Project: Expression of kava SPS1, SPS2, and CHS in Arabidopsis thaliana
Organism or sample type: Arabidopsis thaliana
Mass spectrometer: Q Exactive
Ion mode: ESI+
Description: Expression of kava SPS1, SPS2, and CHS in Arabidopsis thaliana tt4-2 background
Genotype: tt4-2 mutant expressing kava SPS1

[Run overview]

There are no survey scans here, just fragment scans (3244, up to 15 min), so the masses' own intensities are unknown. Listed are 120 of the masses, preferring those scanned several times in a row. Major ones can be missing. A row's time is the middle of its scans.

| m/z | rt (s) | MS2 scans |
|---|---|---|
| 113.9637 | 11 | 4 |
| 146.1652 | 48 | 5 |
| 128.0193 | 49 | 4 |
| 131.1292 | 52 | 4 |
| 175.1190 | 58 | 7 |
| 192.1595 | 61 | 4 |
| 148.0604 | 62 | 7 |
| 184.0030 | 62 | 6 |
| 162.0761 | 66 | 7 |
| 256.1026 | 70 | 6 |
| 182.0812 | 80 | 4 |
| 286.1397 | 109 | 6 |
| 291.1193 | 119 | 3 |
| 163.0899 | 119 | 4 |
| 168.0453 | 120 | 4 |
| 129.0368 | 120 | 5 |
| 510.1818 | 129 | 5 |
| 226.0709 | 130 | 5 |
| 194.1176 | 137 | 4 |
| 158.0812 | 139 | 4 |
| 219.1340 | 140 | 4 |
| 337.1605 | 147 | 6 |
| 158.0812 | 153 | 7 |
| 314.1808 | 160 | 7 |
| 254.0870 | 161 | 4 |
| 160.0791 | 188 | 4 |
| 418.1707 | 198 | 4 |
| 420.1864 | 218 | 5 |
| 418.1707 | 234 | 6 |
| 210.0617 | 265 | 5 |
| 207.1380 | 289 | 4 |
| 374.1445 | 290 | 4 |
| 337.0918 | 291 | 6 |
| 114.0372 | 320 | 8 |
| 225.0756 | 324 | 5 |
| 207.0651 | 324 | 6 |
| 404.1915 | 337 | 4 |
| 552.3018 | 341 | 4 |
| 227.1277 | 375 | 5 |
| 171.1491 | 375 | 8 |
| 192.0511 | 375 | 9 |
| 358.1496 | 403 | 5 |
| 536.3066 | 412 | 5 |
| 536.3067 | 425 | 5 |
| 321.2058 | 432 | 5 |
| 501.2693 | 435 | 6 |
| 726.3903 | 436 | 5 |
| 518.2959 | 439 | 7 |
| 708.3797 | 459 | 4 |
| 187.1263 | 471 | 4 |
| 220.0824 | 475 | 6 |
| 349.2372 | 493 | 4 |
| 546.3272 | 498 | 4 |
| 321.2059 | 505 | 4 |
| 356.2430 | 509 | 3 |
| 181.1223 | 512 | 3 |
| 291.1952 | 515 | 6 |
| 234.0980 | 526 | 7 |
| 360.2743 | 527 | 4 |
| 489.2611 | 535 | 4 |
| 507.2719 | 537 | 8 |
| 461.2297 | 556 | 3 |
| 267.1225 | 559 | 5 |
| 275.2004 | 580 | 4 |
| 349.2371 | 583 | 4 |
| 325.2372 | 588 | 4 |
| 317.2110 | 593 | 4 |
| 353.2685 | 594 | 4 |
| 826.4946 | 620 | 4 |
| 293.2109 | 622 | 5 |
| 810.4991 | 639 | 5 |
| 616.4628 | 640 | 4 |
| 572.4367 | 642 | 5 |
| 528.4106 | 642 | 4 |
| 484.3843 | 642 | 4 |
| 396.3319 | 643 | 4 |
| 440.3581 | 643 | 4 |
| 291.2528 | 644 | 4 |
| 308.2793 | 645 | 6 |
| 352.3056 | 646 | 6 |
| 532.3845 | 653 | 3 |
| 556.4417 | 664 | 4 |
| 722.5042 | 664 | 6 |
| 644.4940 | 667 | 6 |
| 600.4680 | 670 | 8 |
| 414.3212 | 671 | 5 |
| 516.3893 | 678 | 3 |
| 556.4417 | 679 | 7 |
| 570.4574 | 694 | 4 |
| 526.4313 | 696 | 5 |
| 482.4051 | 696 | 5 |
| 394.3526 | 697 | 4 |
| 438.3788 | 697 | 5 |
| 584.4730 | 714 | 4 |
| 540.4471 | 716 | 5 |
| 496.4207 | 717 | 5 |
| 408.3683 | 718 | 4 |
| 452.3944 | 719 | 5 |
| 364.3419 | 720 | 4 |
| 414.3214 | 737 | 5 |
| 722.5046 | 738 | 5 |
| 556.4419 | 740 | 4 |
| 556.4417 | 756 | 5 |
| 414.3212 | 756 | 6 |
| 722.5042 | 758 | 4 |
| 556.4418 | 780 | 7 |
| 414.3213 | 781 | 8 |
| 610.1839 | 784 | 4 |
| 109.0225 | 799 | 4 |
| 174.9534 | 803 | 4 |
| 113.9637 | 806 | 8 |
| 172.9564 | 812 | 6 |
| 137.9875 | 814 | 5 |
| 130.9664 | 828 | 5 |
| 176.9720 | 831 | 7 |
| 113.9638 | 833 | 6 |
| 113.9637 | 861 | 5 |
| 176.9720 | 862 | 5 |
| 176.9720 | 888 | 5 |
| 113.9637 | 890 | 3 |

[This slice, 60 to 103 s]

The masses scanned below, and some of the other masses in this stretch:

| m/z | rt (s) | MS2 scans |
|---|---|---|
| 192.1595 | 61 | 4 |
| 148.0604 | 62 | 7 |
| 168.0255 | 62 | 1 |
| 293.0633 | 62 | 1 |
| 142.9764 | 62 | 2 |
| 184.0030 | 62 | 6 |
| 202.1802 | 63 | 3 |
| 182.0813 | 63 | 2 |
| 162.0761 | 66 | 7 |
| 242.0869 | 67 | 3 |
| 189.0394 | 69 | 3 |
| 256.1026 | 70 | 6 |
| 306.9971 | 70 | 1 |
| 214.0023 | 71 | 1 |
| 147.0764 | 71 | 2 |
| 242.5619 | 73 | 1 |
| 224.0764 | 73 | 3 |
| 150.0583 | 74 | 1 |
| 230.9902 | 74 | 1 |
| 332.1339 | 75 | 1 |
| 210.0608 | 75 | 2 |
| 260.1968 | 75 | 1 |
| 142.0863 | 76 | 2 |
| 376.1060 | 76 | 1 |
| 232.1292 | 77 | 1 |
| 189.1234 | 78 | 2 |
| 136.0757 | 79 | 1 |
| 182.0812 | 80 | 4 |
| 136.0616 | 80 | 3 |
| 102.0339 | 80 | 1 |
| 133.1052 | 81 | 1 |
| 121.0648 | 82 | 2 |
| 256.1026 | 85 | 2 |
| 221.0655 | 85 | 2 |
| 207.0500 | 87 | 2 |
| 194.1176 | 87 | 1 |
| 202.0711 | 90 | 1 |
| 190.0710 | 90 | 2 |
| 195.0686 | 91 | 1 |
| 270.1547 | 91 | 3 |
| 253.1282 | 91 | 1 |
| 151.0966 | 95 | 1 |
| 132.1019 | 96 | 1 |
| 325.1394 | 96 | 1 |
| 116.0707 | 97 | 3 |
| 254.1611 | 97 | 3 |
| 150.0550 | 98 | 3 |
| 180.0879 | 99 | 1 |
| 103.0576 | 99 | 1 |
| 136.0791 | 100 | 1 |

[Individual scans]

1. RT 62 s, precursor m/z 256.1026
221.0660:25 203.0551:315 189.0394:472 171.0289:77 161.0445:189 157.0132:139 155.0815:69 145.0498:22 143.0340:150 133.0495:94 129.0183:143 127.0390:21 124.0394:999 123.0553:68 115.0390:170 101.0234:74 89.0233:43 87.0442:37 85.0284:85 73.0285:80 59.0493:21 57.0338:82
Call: Composition C8H18NO8+; not identified further. Confidence 1.00.
Peak formulas, by exact mass:
57.0338 C3H5O+
73.0285 C3H5O2+
85.0284 C4H5O2+
89.0233 C3H5O3+
101.0234 C4H5O3+
115.0390 C5H7O3+
129.0183 C5H5O4+
133.0495 C5H9O4+
143.0340 C6H7O4+
157.0132 C6H5O5+
161.0445 C6H9O5+
171.0289 C7H7O5+
189.0394 C7H9O6+
203.0551 C8H11O6+ (2 H2O + NH3 lost)

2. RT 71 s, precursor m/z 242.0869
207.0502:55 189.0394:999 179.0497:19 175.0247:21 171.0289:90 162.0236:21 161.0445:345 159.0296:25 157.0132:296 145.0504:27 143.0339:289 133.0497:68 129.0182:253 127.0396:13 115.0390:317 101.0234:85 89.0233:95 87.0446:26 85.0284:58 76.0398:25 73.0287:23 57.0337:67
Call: Ion C7H16NO8+, likely [M+NH4]+ of C7H12O8; structure open. Confidence 1.00.
Peak formulas, by exact mass:
57.0337 C3H5O+
85.0284 C4H5O2+
89.0233 C3H5O3+
101.0234 C4H5O3+
115.0390 C5H7O3+
129.0182 C5H5O4+
133.0497 C5H9O4+
143.0339 C6H7O4+
157.0132 C6H5O5+
161.0445 C6H9O5+
171.0289 C7H7O5+
189.0394 C7H9O6+ (2 H2O + NH3 lost)
207.0502 C7H11O7+ (H2O + NH3 lost)
Structure candidates for C7H12O8 [M+NH4]+, most likely first:
2,3,5-trihydroxy-4-methoxyhexanedioic acid, COC(C(O)C(=O)O)C(O)C(O)C(=O)O 0.07
3,4,5,6-tetrahydroxy-4-methoxyoxane-2-carboxylic acid, COC1(O)C(O)C(O)OC(C(=O)O)C1O 0.04
3,4,5,6-tetrahydroxy-3-methoxyoxane-2-carboxylic acid, COC1(O)C(C(=O)O)OC(O)C(O)C1O 0.04
2,3,4-trihydroxy-5-methoxyhexanedioic acid, COC(C(=O)O)C(O)C(O)C(O)C(=O)O (in silico) 0.03
not listed 0.82

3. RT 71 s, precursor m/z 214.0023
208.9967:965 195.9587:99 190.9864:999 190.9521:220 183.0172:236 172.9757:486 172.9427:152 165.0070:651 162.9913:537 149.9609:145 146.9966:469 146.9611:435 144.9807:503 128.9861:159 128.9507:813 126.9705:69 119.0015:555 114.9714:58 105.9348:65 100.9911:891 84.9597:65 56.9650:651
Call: Likely inorganic or metal-containing ion. Confidence 0.80.

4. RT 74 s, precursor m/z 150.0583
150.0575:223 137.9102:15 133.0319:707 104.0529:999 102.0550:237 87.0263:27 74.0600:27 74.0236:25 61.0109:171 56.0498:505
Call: Neutral formula C5H11NO2S ([M+H]+); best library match Methionine, SMILES CSCCC(N)C(=O)O. No standard was run, so an isomer is possible. Belongs to Organic acids and derivatives > Carboxylic acids and derivatives.
Peak formulas, by exact mass:
56.0498 C3H6N+ (C2H6O2S lost)
61.0109 C2H5S+ (C3H7NO2 lost)
74.0236 C2H4NO2+ (C3H8S lost)
74.0600 C3H8NO+ (C2H4OS lost)
87.0263 C4H7S+ (CH5NO2 lost)
102.0550 C4H8NO2+ (CH4S lost)
104.0529 C4H10NS+ (CH2O2 lost)
133.0319 C5H9O2S+ (NH3 lost)
150.0575 C5H12NO2S+ precursor

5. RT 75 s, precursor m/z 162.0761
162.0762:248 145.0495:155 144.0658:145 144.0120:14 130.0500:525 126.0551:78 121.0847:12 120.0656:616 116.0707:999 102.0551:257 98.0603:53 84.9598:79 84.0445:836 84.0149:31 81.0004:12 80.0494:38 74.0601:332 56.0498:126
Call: Ion C6H12NO4+, likely [M+H]+ of C6H11NO4; structure open. Confidence 0.99. Class: Carboxylic acids and derivatives.
Peak formulas, by exact mass:
56.0498 C3H6N+
74.0601 C3H8NO+ (C3H4O3 lost)
84.0445 C4H6NO+ (C2H6O3 lost)
98.0603 C5H8NO+ (CH2O2 + H2O lost)
102.0551 C4H8NO2+ (C2H4O2 lost)
116.0707 C5H10NO2+ (CH2O2 lost)
120.0656 C4H10NO3+ (C2H2O lost)
126.0551 C6H8NO2+ (2 H2O lost)
130.0500 C5H8NO3+ (CH4O lost)
144.0658 C6H10NO3+ (H2O lost)
145.0495 C6H9O4+ (NH3 lost)
162.0762 C6H12NO4+ precursor
Structure candidates for C6H11NO4 [M+H]+, most likely first:
Glutamic acid gamma methyl ester, COC(=O)CCC(N)C(=O)O 0.07
N-acetyl-threonine, CC(=O)NC(C(=O)O)C(C)O 0.05
O-acetyl-threonine, CC(=O)OC(C)C(N)C(=O)O 0.05
not listed 0.83

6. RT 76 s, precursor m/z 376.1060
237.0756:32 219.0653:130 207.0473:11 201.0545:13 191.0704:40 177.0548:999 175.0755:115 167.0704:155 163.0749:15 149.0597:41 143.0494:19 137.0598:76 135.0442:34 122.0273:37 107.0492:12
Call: Level 4: C15H22NO8S+.
Peak formulas, by exact mass:
137.0598 C8H9O2+
149.0597 C9H9O2+
167.0704 C9H11O3+
175.0755 C11H11O2+
177.0548 C10H9O3+
191.0704 C11H11O3+
219.0653 C12H11O4+

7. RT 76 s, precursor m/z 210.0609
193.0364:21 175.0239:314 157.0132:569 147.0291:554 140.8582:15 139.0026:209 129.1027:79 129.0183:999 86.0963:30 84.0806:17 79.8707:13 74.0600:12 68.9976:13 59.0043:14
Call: [M+NH4]+, C6H8O7, O=C(O)CC(O)(CC(=O)O)C(=O)O, Citric acid [level 2]. Class: Organic acids and derivatives / Carboxylic acids and derivatives.
Peak formulas, by exact mass:
68.9976 C3HO2+
129.0183 C5H5O4+
147.0291 C5H7O5+ (CH5NO2 lost)
157.0132 C6H5O5+ (2 H2O + NH3 lost)
175.0239 C6H7O6+ (H2O + NH3 lost)

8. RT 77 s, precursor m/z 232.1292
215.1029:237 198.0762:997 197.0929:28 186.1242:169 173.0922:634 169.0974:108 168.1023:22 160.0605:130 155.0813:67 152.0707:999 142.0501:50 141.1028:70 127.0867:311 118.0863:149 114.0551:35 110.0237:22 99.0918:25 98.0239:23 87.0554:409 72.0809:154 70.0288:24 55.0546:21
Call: Ion C9H18N3O4+, likely [M+H]+ of C9H17N3O4; structure open. Confidence 0.98. Class: Carboxylic acids and derivatives.
Peak formulas, by exact mass:
72.0809 C4H10N+
87.0554 C3H7N2O+
118.0863 C5H12NO2+
127.0867 C6H11N2O+
141.1028 C7H13N2O+ (C2H5NO3 lost)
142.0501 C6H8NO3+ (C3H10N2O lost)
152.0707 C8H10NO2+
155.0813 C7H11N2O2+ (C2H7NO2 lost)
160.0605 C6H10NO4+ (C3H8N2 lost)
169.0974 C8H13N2O2+ (CH5NO2 lost)
173.0922 C7H13N2O3+ (C2H5NO lost)
186.1242 C8H16N3O2+ (CH2O2 lost)
215.1029 C9H15N2O4+ (NH3 lost)
Structure candidates for C9H17N3O4 [M+H]+, most likely first:
Asn-Val, CC(C)C(NC(=O)C(N)CC(N)=O)C(=O)O 0.32
not listed 0.68

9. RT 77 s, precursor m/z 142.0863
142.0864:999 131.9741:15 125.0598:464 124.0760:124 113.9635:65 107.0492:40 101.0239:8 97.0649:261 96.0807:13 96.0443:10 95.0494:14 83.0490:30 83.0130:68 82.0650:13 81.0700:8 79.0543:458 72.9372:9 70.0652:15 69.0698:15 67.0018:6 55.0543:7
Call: Composition C7H12NO2+; not identified further. Confidence 0.99.
Peak formulas, by exact mass:
79.0543 C6H7+ (CH5NO2 lost)
83.0130 C4H3O2+ (C3H9N lost)
83.0490 C5H7O+ (C2H5NO lost)
97.0649 C6H9O+ (CH3NO lost)
107.0492 C7H7O+ (H2O + NH3 lost)
124.0760 C7H10NO+ (H2O lost)
125.0598 C7H9O2+ (NH3 lost)
142.0864 C7H12NO2+ precursor

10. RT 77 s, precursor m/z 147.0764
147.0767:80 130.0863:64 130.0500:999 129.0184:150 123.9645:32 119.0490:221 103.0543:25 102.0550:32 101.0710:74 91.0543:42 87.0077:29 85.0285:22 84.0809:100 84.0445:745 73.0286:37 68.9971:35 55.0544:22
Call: Neutral formula C5H10N2O3 ([M+H]+); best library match Glutamine, SMILES N=C(O)CCC(N)C(=O)O. Class: Organic acids and derivatives > Carboxylic acids and derivatives.
Peak formulas, by exact mass:
84.0445 C4H6NO+ (CH5NO2 lost)
85.0285 C4H5O2+ (CH6N2O lost)
101.0710 C4H9N2O+ (CH2O2 lost)
102.0550 C4H8NO2+ (CH3NO lost)
130.0500 C5H8NO3+ (NH3 lost)
147.0767 C5H11N2O3+ precursor

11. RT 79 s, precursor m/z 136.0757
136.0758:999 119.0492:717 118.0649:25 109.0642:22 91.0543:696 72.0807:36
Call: Composition C8H10NO+; not identified further. May be an in-source fragment. Confidence 1.00.
Peak formulas, by exact mass:
91.0543 C7H7+ (CH3NO lost)
119.0492 C8H7O+ (NH3 lost)
136.0758 C8H10NO+ precursor

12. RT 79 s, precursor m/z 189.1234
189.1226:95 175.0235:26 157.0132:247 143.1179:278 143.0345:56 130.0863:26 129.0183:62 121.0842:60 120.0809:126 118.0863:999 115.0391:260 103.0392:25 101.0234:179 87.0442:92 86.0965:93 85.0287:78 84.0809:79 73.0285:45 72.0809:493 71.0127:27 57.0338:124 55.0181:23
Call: Composition C8H17N2O3+; not identified further. Confidence 1.00. Class: Carboxylic acids and derivatives. May be an in-source fragment.
Peak formulas, by exact mass:
57.0338 C3H5O+
72.0809 C4H10N+
73.0285 C3H5O2+
84.0809 C5H10N+
85.0287 C4H5O2+
86.0965 C5H12N+
87.0442 C4H7O2+
101.0234 C4H5O3+ (C4H12N2 lost)
115.0391 C5H7O3+ (C3H10N2 lost)
118.0863 C5H12NO2+ (C3H5NO lost)
143.1179 C7H15N2O+ (CH2O2 lost)
189.1226 C8H17N2O3+ precursor

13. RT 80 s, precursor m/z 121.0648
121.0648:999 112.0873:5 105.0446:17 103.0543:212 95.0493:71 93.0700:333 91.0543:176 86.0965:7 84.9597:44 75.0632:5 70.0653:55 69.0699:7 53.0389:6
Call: Precursor ion composition C8H9O+; no structure assigned.
Peak formulas, by exact mass:
91.0543 C7H7+ (CH2O lost)
93.0700 C7H9+ (CO lost)
95.0493 C6H7O+ (C2H2 lost)
103.0543 C8H7+ (H2O lost)
121.0648 C8H9O+ precursor

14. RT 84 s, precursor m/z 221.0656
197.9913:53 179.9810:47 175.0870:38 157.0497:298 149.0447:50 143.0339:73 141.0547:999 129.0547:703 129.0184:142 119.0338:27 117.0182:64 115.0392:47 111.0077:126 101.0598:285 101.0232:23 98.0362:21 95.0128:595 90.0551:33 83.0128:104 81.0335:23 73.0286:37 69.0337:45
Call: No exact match. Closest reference: Ascorbic acid, O=C1OC(C(O)CO)C(O)=C1O ([M+H]+ 177.0394), shifted by +44.0262 (+C2H4O). Likely C8H12O7, observed as [M+H]+. Treat the relationship as a lead only.
Peak formulas, by exact mass:
69.0337 C4H5O+
73.0286 C3H5O2+
83.0128 C4H3O2+
95.0128 C5H3O2+
101.0232 C4H5O3+
101.0598 C5H9O2+
111.0077 C5H3O3+
115.0392 C5H7O3+
129.0184 C5H5O4+ (C3H8O3 lost)
129.0547 C6H9O3+ (C2H4O4 lost)
141.0547 C7H9O3+ (CH4O4 lost)
157.0497 C7H9O4+ (CH2O2 + H2O lost)

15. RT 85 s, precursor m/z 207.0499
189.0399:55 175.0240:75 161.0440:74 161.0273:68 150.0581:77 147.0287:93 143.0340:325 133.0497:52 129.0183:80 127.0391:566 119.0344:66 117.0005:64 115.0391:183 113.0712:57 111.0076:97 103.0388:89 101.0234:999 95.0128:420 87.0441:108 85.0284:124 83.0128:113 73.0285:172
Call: Composition C7H11O7+; not identified further. Confidence 1.00.
Peak formulas, by exact mass:
73.0285 C3H5O2+
83.0128 C4H3O2+
85.0284 C4H5O2+
87.0441 C4H7O2+
95.0128 C5H3O2+
101.0234 C4H5O3+
103.0388 C4H7O3+
111.0076 C5H3O3+
115.0391 C5H7O3+ (C2H4O4 lost)
119.0344 C4H7O4+ (C3H4O3 lost)
127.0391 C6H7O3+ (CH4O4 lost)
129.0183 C5H5O4+ (C2H6O3 lost)
133.0497 C5H9O4+ (C2H2O3 lost)
143.0340 C6H7O4+ (CH2O2 + H2O lost)
147.0287 C5H7O5+ (C2H4O2 lost)
161.0440 C6H9O5+ (CH2O2 lost)
175.0240 C6H7O6+ (CH4O lost)
189.0399 C7H9O6+ (H2O lost)

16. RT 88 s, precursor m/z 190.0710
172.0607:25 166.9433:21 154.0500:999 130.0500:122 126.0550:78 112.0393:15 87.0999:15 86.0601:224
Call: Ion C7H12NO5+, likely [M+H]+ of C7H11NO5; structure open. Confidence 0.88. Class: Carboxylic acids and derivatives.
Peak formulas, by exact mass:
86.0601 C4H8NO+
126.0550 C6H8NO2+ (CH2O2 + H2O lost)
130.0500 C5H8NO3+ (C2H4O2 lost)
154.0500 C7H8NO3+ (2 H2O lost)
Structure candidates for C7H11NO5 [M+H]+, most likely first:
4-[(2-carboxyacetyl)amino]butanoic acid, O=C(O)CCCNC(=O)CC(=O)O (in silico) 0.16
O=C(O)CCCNC(=O)C(=O)CO (in silico) 0.03
not listed 0.81

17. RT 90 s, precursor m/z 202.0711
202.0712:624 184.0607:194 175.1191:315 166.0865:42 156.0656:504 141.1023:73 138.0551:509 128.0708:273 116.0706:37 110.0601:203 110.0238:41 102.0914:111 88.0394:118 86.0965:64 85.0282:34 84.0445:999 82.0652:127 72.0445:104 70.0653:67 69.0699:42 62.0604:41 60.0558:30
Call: Composition C8H12NO5+; not identified further. Confidence 0.99. Class: Carboxylic acids and derivatives.
Peak formulas, by exact mass:
62.0604 C2H8NO+
69.0699 C5H9+
70.0653 C4H8N+
72.0445 C3H6NO+
82.0652 C5H8N+
84.0445 C4H6NO+
86.0965 C5H12N+
88.0394 C3H6NO2+
102.0914 C5H12NO+ (C3O4 lost)
110.0238 C5H4NO2+ (C3H8O3 lost)
110.0601 C6H8NO+ (C2H4O4 lost)
128.0708 C6H10NO2+ (C2H2O3 lost)
138.0551 C7H8NO2+ (CH2O2 + H2O lost)
156.0656 C7H10NO3+ (CH2O2 lost)
184.0607 C8H10NO4+ (H2O lost)
202.0712 C8H12NO5+ precursor

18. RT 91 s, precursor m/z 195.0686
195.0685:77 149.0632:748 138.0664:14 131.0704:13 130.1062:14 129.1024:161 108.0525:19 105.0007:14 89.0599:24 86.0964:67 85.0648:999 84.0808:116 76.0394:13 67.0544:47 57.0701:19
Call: Ion C7H15O4S+; neutral C7H14O4S, RDBE 1; structure open.
Peak formulas, by exact mass:
67.0544 C5H7+
85.0648 C5H9O+
149.0632 C6H13O2S+ (CH2O2 lost)
195.0685 C7H15O4S+ precursor

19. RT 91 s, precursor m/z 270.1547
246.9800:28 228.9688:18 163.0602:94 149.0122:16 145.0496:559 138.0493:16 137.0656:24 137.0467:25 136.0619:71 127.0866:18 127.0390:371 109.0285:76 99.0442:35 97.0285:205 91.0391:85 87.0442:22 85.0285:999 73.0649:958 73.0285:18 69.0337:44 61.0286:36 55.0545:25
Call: Ion C10H24NO7+, likely [M+NH4]+ of C10H20O7; structure open. Confidence 0.99.
Peak formulas, by exact mass:
69.0337 C4H5O+
73.0649 C4H9O+
85.0285 C4H5O2+
91.0391 C3H7O3+
97.0285 C5H5O2+
109.0285 C6H5O2+
127.0390 C6H7O3+
145.0496 C6H9O4+
Structure candidates for C10H20O7 [M+NH4]+, most likely first:
2,3-Butanediol glucoside, CC(O)C(C)OC1OC(CO)C(O)C(O)C1O 0.08
2-(3-hydroxybutoxy)-6-(hydroxymethyl)oxane-3,4,5-triol, CC(O)CCOC1OC(CO)C(O)C(O)C1O 0.05
not listed 0.87

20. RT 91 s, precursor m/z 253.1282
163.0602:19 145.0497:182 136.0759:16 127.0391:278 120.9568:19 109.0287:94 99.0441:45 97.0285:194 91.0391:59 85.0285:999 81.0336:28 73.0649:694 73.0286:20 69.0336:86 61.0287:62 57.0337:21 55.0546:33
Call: Appears at about the same time as scan 19, and the two masses fit one molecule, C10H20O7, as [M+NH4]+ there and [M+H]+ here. The ion is then C10H21O7+.
Peak formulas, by exact mass:
61.0287 C2H5O2+
69.0336 C4H5O+
73.0649 C4H9O+
85.0285 C4H5O2+
91.0391 C3H7O3+
97.0285 C5H5O2+
99.0441 C5H7O2+
109.0287 C6H5O2+
127.0391 C6H7O3+

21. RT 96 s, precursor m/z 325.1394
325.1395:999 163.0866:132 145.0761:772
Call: Ion C15H21N2O6+, likely [M+H]+ of C15H20N2O6; structure open. Confidence 0.98.
Peak formulas, by exact mass:
145.0761 C9H9N2+
163.0866 C9H11N2O+
325.1395 C15H21N2O6+ precursor

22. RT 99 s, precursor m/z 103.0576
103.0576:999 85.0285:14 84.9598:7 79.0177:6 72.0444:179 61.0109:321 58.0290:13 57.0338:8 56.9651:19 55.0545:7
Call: Composition C5H11S+; not identified further. Confidence 0.91.
Peak formulas, by exact mass:
61.0109 C2H5S+ (C3H6 lost)
103.0576 C5H11S+ precursor
Structure candidates for C5H11S [M]+, most likely first:
1-methylthiolan-1-ium, C[S+]1CCCC1 0.22
not listed 0.78

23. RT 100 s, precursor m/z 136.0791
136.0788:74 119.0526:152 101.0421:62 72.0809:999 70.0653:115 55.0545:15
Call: Composition C5H14NOS+; not identified further. Confidence 1.00.
Peak formulas, by exact mass:
70.0653 C4H8N+
72.0809 C4H10N+ (CH4OS lost)
101.0421 C5H9S+ (H2O + NH3 lost)
119.0526 C5H11OS+ (NH3 lost)
136.0788 C5H14NOS+ precursor

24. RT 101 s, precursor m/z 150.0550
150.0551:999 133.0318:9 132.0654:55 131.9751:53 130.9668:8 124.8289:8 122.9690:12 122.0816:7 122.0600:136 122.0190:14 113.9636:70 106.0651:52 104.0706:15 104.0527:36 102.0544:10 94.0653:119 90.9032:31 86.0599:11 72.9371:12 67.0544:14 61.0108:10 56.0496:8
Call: Composition C8H8NO2+; not identified further. Confidence 1.00.
Peak formulas, by exact mass:
67.0544 C5H7+ (C3HNO2 lost)
94.0653 C6H8N+ (C2O2 lost)
106.0651 C7H8N+ (CO2 lost)
122.0600 C7H8NO+ (CO lost)
150.0551 C8H8NO2+ precursor
Structure candidates for C8H9NO3 [M+H-H2O]+, most likely first:
Pyridoxal, Cc1ncc(CO)c(C=O)c1O 0.15
not listed 0.85

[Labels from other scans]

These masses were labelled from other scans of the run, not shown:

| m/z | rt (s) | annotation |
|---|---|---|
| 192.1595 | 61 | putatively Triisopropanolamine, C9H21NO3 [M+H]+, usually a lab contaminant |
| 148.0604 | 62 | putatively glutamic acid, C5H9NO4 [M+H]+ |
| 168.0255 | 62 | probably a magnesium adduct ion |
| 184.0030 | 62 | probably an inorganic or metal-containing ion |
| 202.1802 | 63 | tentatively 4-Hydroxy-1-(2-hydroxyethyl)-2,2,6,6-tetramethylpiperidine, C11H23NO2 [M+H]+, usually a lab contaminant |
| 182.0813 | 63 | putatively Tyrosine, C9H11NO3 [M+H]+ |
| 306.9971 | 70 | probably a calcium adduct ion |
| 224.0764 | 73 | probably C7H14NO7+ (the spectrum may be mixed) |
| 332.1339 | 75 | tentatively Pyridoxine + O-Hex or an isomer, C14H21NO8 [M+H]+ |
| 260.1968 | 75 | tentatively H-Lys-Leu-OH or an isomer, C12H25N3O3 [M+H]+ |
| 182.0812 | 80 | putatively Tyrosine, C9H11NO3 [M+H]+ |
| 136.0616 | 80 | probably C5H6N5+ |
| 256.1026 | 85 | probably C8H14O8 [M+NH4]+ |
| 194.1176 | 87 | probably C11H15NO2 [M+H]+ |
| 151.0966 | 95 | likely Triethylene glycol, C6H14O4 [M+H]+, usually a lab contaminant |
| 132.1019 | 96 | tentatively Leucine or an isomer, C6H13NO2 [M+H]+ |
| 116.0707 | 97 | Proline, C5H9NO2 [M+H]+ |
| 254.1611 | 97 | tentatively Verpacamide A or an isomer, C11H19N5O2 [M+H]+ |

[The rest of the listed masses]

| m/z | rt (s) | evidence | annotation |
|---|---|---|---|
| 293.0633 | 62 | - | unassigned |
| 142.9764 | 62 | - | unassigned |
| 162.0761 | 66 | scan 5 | probably C6H11NO4 [M+H]+ |
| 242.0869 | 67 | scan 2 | probably C7H12O8 [M+NH4]+ |
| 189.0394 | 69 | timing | probably [M+H-2H2O]+ of the molecule that gives 242.0869 (C7H12O8) |
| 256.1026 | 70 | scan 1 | C8H18NO8+ |
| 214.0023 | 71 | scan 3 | probably an inorganic or metal-containing ion |
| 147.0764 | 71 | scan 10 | putatively Glutamine, C5H10N2O3 [M+H]+ |
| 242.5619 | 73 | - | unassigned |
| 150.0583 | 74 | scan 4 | putatively Methionine, C5H11NO2S [M+H]+ |
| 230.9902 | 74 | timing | probably [M+K]+ of the molecule that gives 210.0608 (putatively Citric acid) |
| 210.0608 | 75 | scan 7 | putatively Citric acid, C6H8O7 [M+NH4]+ |
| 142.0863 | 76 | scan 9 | C7H12NO2+ |
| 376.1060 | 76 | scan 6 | C15H22NO8S+ |
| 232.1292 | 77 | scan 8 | probably C9H17N3O4 [M+H]+ |
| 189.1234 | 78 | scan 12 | C8H17N2O3+ |
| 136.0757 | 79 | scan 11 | C8H10NO+ |
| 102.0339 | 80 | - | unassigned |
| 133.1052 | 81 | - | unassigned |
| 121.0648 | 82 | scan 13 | C8H9O+ |
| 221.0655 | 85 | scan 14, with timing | probably [M+H-H2O]+ of the molecule that gives 256.1026 (C8H14O8) |
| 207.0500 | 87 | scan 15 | C7H11O7+ |
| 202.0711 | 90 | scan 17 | C8H12NO5+ |
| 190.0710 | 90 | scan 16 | probably C7H11NO5 [M+H]+ |
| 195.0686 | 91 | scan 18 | C7H15O4S+ |
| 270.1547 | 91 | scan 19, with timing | probably [M+NH4]+ of the molecule that gives 253.1282 (C10H20O7) |
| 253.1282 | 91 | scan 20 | probably C10H20O7 [M+H]+ |
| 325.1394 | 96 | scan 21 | probably C15H20N2O6 [M+H]+ |
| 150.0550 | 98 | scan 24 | C8H8NO2+ |
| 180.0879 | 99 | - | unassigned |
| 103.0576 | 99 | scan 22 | C5H11S+ |
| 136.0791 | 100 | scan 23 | C5H14NOS+ |

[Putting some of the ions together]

- At 67 s, 2 masses probably come from one molecule, C7H12O8: 242.0869 [M+NH4]+ and 189.0394 [M+H-2H2O]+.
- At 75 s, 2 masses probably come from one molecule, putatively Citric acid (C6H8O7): 210.0608 [M+NH4]+ and 230.9902 [M+K]+.
- At 85 s, 2 masses probably come from one molecule, C8H14O8: 256.1026 [M+NH4]+ and 221.0655 [M+H-H2O]+.
- At 91 s, 2 masses probably come from one molecule, C10H20O7: 253.1282 [M+H]+ and 270.1547 [M+NH4]+.